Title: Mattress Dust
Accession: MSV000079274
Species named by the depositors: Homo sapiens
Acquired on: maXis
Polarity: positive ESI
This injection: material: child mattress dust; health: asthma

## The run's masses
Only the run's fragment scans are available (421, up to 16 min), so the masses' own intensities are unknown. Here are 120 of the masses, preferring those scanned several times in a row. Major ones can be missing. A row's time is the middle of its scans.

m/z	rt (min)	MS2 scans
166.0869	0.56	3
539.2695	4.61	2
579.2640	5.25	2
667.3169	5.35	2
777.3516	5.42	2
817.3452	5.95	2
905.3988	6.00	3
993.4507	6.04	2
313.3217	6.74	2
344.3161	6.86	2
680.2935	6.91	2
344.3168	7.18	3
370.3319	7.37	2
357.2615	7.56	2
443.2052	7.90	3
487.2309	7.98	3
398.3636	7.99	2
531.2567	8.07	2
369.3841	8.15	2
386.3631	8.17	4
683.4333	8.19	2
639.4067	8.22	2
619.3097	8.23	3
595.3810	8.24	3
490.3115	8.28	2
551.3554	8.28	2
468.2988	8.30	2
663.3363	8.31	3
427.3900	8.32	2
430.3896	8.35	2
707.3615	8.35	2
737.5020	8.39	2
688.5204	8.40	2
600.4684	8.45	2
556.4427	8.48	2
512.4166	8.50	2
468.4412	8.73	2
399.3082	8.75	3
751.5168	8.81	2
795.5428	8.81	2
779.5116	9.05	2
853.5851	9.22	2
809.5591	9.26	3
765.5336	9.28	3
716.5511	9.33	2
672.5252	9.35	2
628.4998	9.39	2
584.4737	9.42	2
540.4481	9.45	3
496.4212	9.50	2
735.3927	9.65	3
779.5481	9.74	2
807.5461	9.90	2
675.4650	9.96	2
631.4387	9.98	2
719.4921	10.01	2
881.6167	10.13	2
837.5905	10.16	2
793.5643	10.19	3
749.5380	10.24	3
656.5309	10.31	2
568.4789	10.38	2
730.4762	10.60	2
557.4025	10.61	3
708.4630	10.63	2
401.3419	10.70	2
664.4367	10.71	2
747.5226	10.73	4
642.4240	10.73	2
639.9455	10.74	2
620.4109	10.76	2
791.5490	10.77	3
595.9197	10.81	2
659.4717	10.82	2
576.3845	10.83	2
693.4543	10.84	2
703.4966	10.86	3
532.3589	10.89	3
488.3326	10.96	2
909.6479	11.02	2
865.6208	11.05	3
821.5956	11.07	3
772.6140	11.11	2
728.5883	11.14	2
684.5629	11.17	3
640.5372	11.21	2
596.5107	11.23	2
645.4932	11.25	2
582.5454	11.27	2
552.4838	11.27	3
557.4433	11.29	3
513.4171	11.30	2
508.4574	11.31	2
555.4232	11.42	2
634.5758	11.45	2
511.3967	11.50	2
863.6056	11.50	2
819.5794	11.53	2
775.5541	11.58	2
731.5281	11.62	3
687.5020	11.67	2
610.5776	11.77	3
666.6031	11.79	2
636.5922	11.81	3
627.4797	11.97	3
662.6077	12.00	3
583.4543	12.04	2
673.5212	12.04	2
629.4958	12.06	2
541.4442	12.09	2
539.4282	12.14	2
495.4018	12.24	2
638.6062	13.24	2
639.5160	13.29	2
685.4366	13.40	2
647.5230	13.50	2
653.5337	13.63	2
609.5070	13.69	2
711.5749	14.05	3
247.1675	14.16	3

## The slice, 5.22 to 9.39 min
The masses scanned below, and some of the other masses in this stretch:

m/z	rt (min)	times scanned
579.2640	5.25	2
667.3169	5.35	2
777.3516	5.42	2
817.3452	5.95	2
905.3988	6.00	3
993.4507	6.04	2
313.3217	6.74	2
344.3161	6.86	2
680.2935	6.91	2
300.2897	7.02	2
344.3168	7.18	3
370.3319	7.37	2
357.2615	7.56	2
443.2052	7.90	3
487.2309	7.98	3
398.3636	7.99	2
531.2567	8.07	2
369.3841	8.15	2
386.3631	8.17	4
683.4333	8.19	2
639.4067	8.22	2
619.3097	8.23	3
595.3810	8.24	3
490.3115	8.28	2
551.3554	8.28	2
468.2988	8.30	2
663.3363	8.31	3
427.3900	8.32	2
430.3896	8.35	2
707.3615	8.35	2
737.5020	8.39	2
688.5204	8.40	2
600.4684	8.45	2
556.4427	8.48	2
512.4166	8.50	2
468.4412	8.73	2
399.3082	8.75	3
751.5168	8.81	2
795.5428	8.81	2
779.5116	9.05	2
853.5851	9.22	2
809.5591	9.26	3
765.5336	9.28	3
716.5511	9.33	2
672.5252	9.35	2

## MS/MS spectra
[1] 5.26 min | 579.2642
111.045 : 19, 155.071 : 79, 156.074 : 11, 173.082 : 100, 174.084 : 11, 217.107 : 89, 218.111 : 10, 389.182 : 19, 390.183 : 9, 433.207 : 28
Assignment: C26H43O14+; most likely C26H42O14 as [M+H]+. No structure assigned. Confidence 0.72.
Structure candidates for C26H42O14 [M+H]+, most likely first:
- O=C(O)CCCCC(=O)OCCOCCOC(=O)CCCCC(=O)OCCOCCOC(=O)CCCCC(=O)O (in silico): 18%
- none of these: 82%
Assigned peaks:
- 111.045 C6H7O2+
- 155.071 C8H11O3+
- 173.082 C8H13O4+
- 217.107 C10H17O5+
- 389.182 C18H29O9+ (loss of C8H14O5)
- 433.207 C20H33O10+ (loss of C6H10O4)

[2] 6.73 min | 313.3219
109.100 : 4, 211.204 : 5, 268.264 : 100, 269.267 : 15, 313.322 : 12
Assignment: [M+H]+ of C19H40N2O; probably N-[3-(dimethylamino)propyl]tetradecanamide, CCCCCCCCCCCCCC(=O)NCCCN(C)C or a near isomer. Confidence 0.81. Likely class: Fatty Acyls.
Assigned peaks:
- 211.204 C14H27O+ (loss of C5H14N2)
- 268.264 C17H34NO+ (loss of C2H7N)
- 313.322 C19H41N2O+ precursor

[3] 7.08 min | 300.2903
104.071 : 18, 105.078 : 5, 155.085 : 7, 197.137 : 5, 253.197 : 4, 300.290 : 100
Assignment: Tentative composition C18H38NO2+. Confidence 0.88.
Assigned peaks:
- 104.071 C4H10NO2+ (loss of C14H28)
- 300.290 C18H38NO2+ precursor

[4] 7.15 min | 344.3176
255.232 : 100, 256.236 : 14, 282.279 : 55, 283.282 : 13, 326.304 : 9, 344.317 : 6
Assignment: Tentative composition C20H42NO3+. Confidence 0.74.
Assigned peaks:
- 255.232 C16H31O2+ (loss of C4H11NO)
- 282.279 C18H36NO+ (loss of C2H6O2)
- 326.304 C20H40NO2+ (loss of H2O)
- 344.317 C20H42NO3+ precursor

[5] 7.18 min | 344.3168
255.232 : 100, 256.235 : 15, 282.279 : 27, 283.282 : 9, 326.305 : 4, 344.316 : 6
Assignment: Tentative composition C20H42NO3+. Confidence 0.74.
Assigned peaks:
- 255.232 C16H31O2+ (loss of C4H11NO)
- 282.279 C18H36NO+ (loss of C2H6O2)
- 344.316 C20H42NO3+ precursor

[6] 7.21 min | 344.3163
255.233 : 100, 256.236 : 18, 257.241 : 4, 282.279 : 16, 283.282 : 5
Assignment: Tentative composition C20H42NO3+. Confidence 0.74.
Assigned peaks:
- 255.233 C16H31O2+ (loss of C4H11NO)
- 282.279 C18H36NO+ (loss of C2H6O2)

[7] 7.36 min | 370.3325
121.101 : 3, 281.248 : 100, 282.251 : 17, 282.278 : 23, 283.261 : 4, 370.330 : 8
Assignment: C22H44NO3+; most likely C22H44NO3 as [M]+. No structure assigned. Confidence 0.81.
Structure candidates for C22H44NO3 [M]+, most likely first:
- CCCCCCC=CCCCCCCCC(=O)OCC[N+](C)(C)CCO (in silico): 19%
- none of these: 81%
Assigned peaks:
- 281.248 C18H33O2+ (loss of C4H11NO)
- 282.278 C18H36NO+ (loss of C4H8O2)
- 283.261 C18H35O2+ (loss of C4H9NO)
- 370.330 C22H44NO3+ precursor

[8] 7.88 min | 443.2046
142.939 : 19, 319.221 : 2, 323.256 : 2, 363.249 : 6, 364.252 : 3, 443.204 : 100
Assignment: Tentative formulas, best first: C19H40O5PS2+ 0.44. Precursor loses SO3 to 363.249.

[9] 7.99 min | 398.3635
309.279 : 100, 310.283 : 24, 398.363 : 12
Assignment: Tentatively CCCCCCCCC=CCCCCCCCC(=O)OCC[N+](C)(C)CCO or a related isomer (C24H48NO3, [M]+). Confidence 0.58.
Assigned peaks:
- 309.279 C20H37O2+ (loss of C4H11NO)
- 398.363 C24H48NO3+ precursor

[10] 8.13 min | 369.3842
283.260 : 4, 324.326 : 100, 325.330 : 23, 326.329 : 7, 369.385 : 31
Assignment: [M+H]+ of C23H48N2O; probably Stearamidopropyl dimethylamine, CCCCCCCCCCCCCCCCCC(=O)NCCCN(C)C or a near isomer. Confidence 0.80.
Assigned peaks:
- 324.326 C21H42NO+ (loss of C2H7N)
- 369.385 C23H49N2O+ precursor

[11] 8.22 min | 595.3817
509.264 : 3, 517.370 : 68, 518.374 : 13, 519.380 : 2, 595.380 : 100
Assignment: Composition C31H56NaO9+; not identified further. Another ion of the same compound would help confirm this.

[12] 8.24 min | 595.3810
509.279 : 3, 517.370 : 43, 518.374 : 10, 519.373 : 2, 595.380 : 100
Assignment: Composition C31H56NaO9+; not identified further. Another ion of the same compound would help confirm this.

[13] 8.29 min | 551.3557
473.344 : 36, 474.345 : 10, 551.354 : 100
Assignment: Tentative composition C29H52NaO8+.

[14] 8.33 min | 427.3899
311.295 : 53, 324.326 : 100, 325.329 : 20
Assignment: Tentatively carboxymethyl-dimethyl-[3-(octadecanoylamino)propyl]azanium, CCCCCCCCCCCCCCCCCC(=O)NCCC[N+](C)(C)CC(=O)[O-] or a related isomer (C25H50N2O3, [M+H]+). Confidence 0.53.
Assigned peaks:
- 311.295 C20H39O2+ (loss of C5H12N2O)
- 324.326 C21H42NO+ (loss of C4H9NO2)

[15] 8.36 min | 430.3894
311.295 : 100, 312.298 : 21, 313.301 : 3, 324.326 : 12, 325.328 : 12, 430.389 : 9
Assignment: Tentatively bis(2-hydroxyethyl)-methyl-(2-octadecanoyloxyethyl)azanium, CCCCCCCCCCCCCCCCCC(=O)OCC[N+](C)(CCO)CCO or a related isomer (C25H52NO4, [M]+). Confidence 0.61.
Assigned peaks:
- 311.295 C20H39O2+ (loss of C5H13NO2)
- 324.326 C21H42NO+ (loss of C4H10O3)
- 430.389 C25H52NO4+ precursor

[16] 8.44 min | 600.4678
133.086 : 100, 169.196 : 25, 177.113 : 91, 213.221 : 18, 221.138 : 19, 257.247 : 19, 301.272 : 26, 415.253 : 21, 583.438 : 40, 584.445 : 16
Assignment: Tentatively Polidocanol, CCCCCCCCCCCCOCCOCCOCCOCCOCCOCCOCCOCCOCCO or a related isomer (C30H62O10, [M+NH4]+). Confidence 0.58.
Assigned peaks:
- 133.086 C6H13O3+
- 169.196 C12H25+
- 177.113 C8H17O4+
- 213.221 C14H29O+
- 221.138 C10H21O5+
- 257.247 C16H33O2+
- 301.272 C18H37O3+
- 415.253 C18H39O10+ (loss of C12H27N)
- 583.438 C30H63O10+ (loss of NH3)

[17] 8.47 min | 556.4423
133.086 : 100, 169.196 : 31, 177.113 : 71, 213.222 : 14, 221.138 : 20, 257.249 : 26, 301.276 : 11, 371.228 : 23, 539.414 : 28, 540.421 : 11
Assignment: Tentatively Octaethylene glycol monododecyl ether, CCCCCCCCCCCCOCCOCCOCCOCCOCCOCCOCCOCCO or a related isomer (C28H58O9, [M+NH4]+). Confidence 0.60.
Assigned peaks:
- 133.086 C6H13O3+
- 169.196 C12H25+
- 177.113 C8H17O4+
- 213.222 C14H29O+
- 221.138 C10H21O5+
- 257.249 C16H33O2+
- 371.228 C16H35O9+ (loss of C12H27N)
- 539.414 C28H59O9+ (loss of NH3)

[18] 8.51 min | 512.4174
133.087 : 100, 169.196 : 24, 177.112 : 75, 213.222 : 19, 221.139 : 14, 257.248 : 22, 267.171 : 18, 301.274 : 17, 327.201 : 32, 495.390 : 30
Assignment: Tentatively Dodecylheptaglycol, CCCCCCCCCCCCOCCOCCOCCOCCOCCOCCOCCO or a related isomer (C26H54O8, [M+NH4]+). Confidence 0.64. Likely class: Organooxygen compounds.
Assigned peaks:
- 133.087 C6H13O3+
- 169.196 C12H25+
- 177.112 C8H17O4+
- 213.222 C14H29O+
- 221.139 C10H21O5+
- 257.248 C16H33O2+
- 327.201 C14H31O8+ (loss of C12H27N)
- 495.390 C26H55O8+ (loss of NH3)

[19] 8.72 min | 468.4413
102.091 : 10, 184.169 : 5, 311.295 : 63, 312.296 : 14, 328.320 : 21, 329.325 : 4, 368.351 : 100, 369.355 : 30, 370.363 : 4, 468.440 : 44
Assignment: Tentatively CCCCCCCCCCCCCCCCCC(=O)OCCN1C(C)(C)CC(O)CC1(C)C or a related isomer (C29H57NO3, [M+H]+). Confidence 0.63. Likely class: Fatty Acyls.
Assigned peaks:
- 102.091 C5H12NO+
- 184.169 C11H22NO+
- 311.295 C20H39O2+ (loss of C9H19NO)
- 328.320 C20H42NO2+ (loss of C9H16O)
- 368.351 C23H46NO2+ (loss of C6H12O)
- 468.440 C29H58NO3+ precursor

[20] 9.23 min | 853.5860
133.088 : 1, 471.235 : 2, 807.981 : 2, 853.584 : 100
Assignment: Composition C42H86NaO15+; not identified further. Another ion of the same compound would help confirm this.

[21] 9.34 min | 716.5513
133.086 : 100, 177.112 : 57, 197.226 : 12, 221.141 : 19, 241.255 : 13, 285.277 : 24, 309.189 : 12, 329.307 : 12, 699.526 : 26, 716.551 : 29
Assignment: C36H78NO12+; most likely C36H74O12 as [M+NH4]+. No structure assigned. Confidence 0.87. Likely class: Organooxygen compounds.
Structure candidates for C36H74O12 [M+NH4]+, most likely first:
- CCCCCCCCCCCCCCOCCOCCOCCOCCOCCOCCOCCOCCOCCOCCOCCO: 43%
- none of these: 57%
Assigned peaks:
- 133.086 C6H13O3+
- 177.112 C8H17O4+
- 197.226 C14H29+
- 241.255 C16H33O+
- 285.277 C18H37O2+
- 309.189 C14H29O7+
- 329.307 C20H41O3+
- 699.526 C36H75O12+ (loss of NH3)
- 716.551 C36H78NO12+ precursor

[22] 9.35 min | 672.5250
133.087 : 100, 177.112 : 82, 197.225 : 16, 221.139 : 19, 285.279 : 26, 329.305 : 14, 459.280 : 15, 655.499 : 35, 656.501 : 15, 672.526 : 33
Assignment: Tentatively CCCCCCCCCCCCCCOCCOCCOCCOCCOCCOCCOCCOCCOCCOCCO or a related isomer (C34H70O11, [M+NH4]+). Confidence 0.52. Likely class: Organooxygen compounds.
Assigned peaks:
- 133.087 C6H13O3+
- 177.112 C8H17O4+
- 197.225 C14H29+
- 221.139 C10H21O5+
- 285.279 C18H37O2+
- 329.305 C20H41O3+
- 459.280 C20H43O11+
- 655.499 C34H71O11+ (loss of NH3)
- 672.526 C34H74NO11+ precursor

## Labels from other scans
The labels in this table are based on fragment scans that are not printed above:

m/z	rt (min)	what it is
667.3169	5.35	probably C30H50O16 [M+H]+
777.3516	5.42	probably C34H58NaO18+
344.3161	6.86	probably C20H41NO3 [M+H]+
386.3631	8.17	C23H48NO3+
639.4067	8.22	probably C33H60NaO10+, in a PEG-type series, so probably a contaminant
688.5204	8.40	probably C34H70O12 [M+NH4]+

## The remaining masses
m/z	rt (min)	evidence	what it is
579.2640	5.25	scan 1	probably C26H42O14 [M+H]+
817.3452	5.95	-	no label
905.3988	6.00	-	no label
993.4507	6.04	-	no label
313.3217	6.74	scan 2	likely N-[3-(dimethylamino)propyl]tetradecanamide or an isomer, C19H40N2O [M+H]+, usually a lab contaminant
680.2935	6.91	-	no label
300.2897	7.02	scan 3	tentatively C18H38NO2+
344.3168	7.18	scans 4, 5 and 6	tentatively C20H42NO3+
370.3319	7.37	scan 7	probably C22H44NO3 [M]+
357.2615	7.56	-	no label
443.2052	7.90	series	probably a PEG-type polymer or detergent, one of a series 44.026 Da apart in neutral mass
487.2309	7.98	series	probably a PEG-type polymer or detergent, one of a series 44.026 Da apart in neutral mass
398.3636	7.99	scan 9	tentatively CCCCCCCCC=CCCCCCCCC(=O)OCC[N+](C)(C)CCO or an isomer, C24H48NO3 [M]+, usually a lab contaminant
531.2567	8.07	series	probably a PEG-type polymer or detergent, one of a series 44.026 Da apart in neutral mass
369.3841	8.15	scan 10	likely Stearamidopropyl dimethylamine or an isomer, C23H48N2O [M+H]+, usually a lab contaminant
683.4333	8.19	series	probably a PEG-type polymer or detergent, one of a series 44.026 Da apart in neutral mass
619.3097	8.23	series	probably a PEG-type polymer or detergent, one of a series 44.026 Da apart in neutral mass
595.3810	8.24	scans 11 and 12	probably C31H56NaO9+, in a PEG-type series, so probably a contaminant
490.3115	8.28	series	probably a PEG-type polymer or detergent, one of a series 44.026 Da apart in neutral mass
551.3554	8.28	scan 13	tentatively C29H52NaO8+, in a PEG-type series, so probably a contaminant
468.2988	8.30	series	probably a PEG-type polymer or detergent, one of a series 44.026 Da apart in neutral mass
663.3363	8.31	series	probably a PEG-type polymer or detergent, one of a series 44.026 Da apart in neutral mass
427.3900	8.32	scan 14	tentatively carboxymethyl-dimethyl-[3-(octadecanoylamino)propyl]azanium or an isomer, C25H50N2O3 [M+H]+, usually a lab contaminant
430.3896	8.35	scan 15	tentatively bis(2-hydroxyethyl)-methyl-(2-octadecanoyloxyethyl)azanium or an isomer, C25H52NO4 [M]+, usually a lab contaminant
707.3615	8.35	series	probably a PEG-type polymer or detergent, one of a series 44.026 Da apart in neutral mass
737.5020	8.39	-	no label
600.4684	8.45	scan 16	tentatively Polidocanol or an isomer, C30H62O10 [M+NH4]+, usually a lab contaminant
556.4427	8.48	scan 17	tentatively Octaethylene glycol monododecyl ether or an isomer, C28H58O9 [M+NH4]+, usually a lab contaminant
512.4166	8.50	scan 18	tentatively Dodecylheptaglycol or an isomer, C26H54O8 [M+NH4]+, usually a lab contaminant
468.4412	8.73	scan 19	tentatively CCCCCCCCCCCCCCCCCC(=O)OCCN1C(C)(C)CC(O)CC1(C)C or an isomer, C29H57NO3 [M+H]+, usually a lab contaminant
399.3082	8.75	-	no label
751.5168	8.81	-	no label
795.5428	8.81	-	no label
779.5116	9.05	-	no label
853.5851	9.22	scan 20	probably C42H86NaO15+
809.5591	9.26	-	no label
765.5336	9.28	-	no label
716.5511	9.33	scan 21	probably C36H74O12 [M+NH4]+, in a PEG-type series, so probably a contaminant
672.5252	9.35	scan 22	tentatively CCCCCCCCCCCCCCOCCOCCOCCOCCOCCOCCOCCOCCOCCOCCO or an isomer, C34H70O11 [M+NH4]+, usually a lab contaminant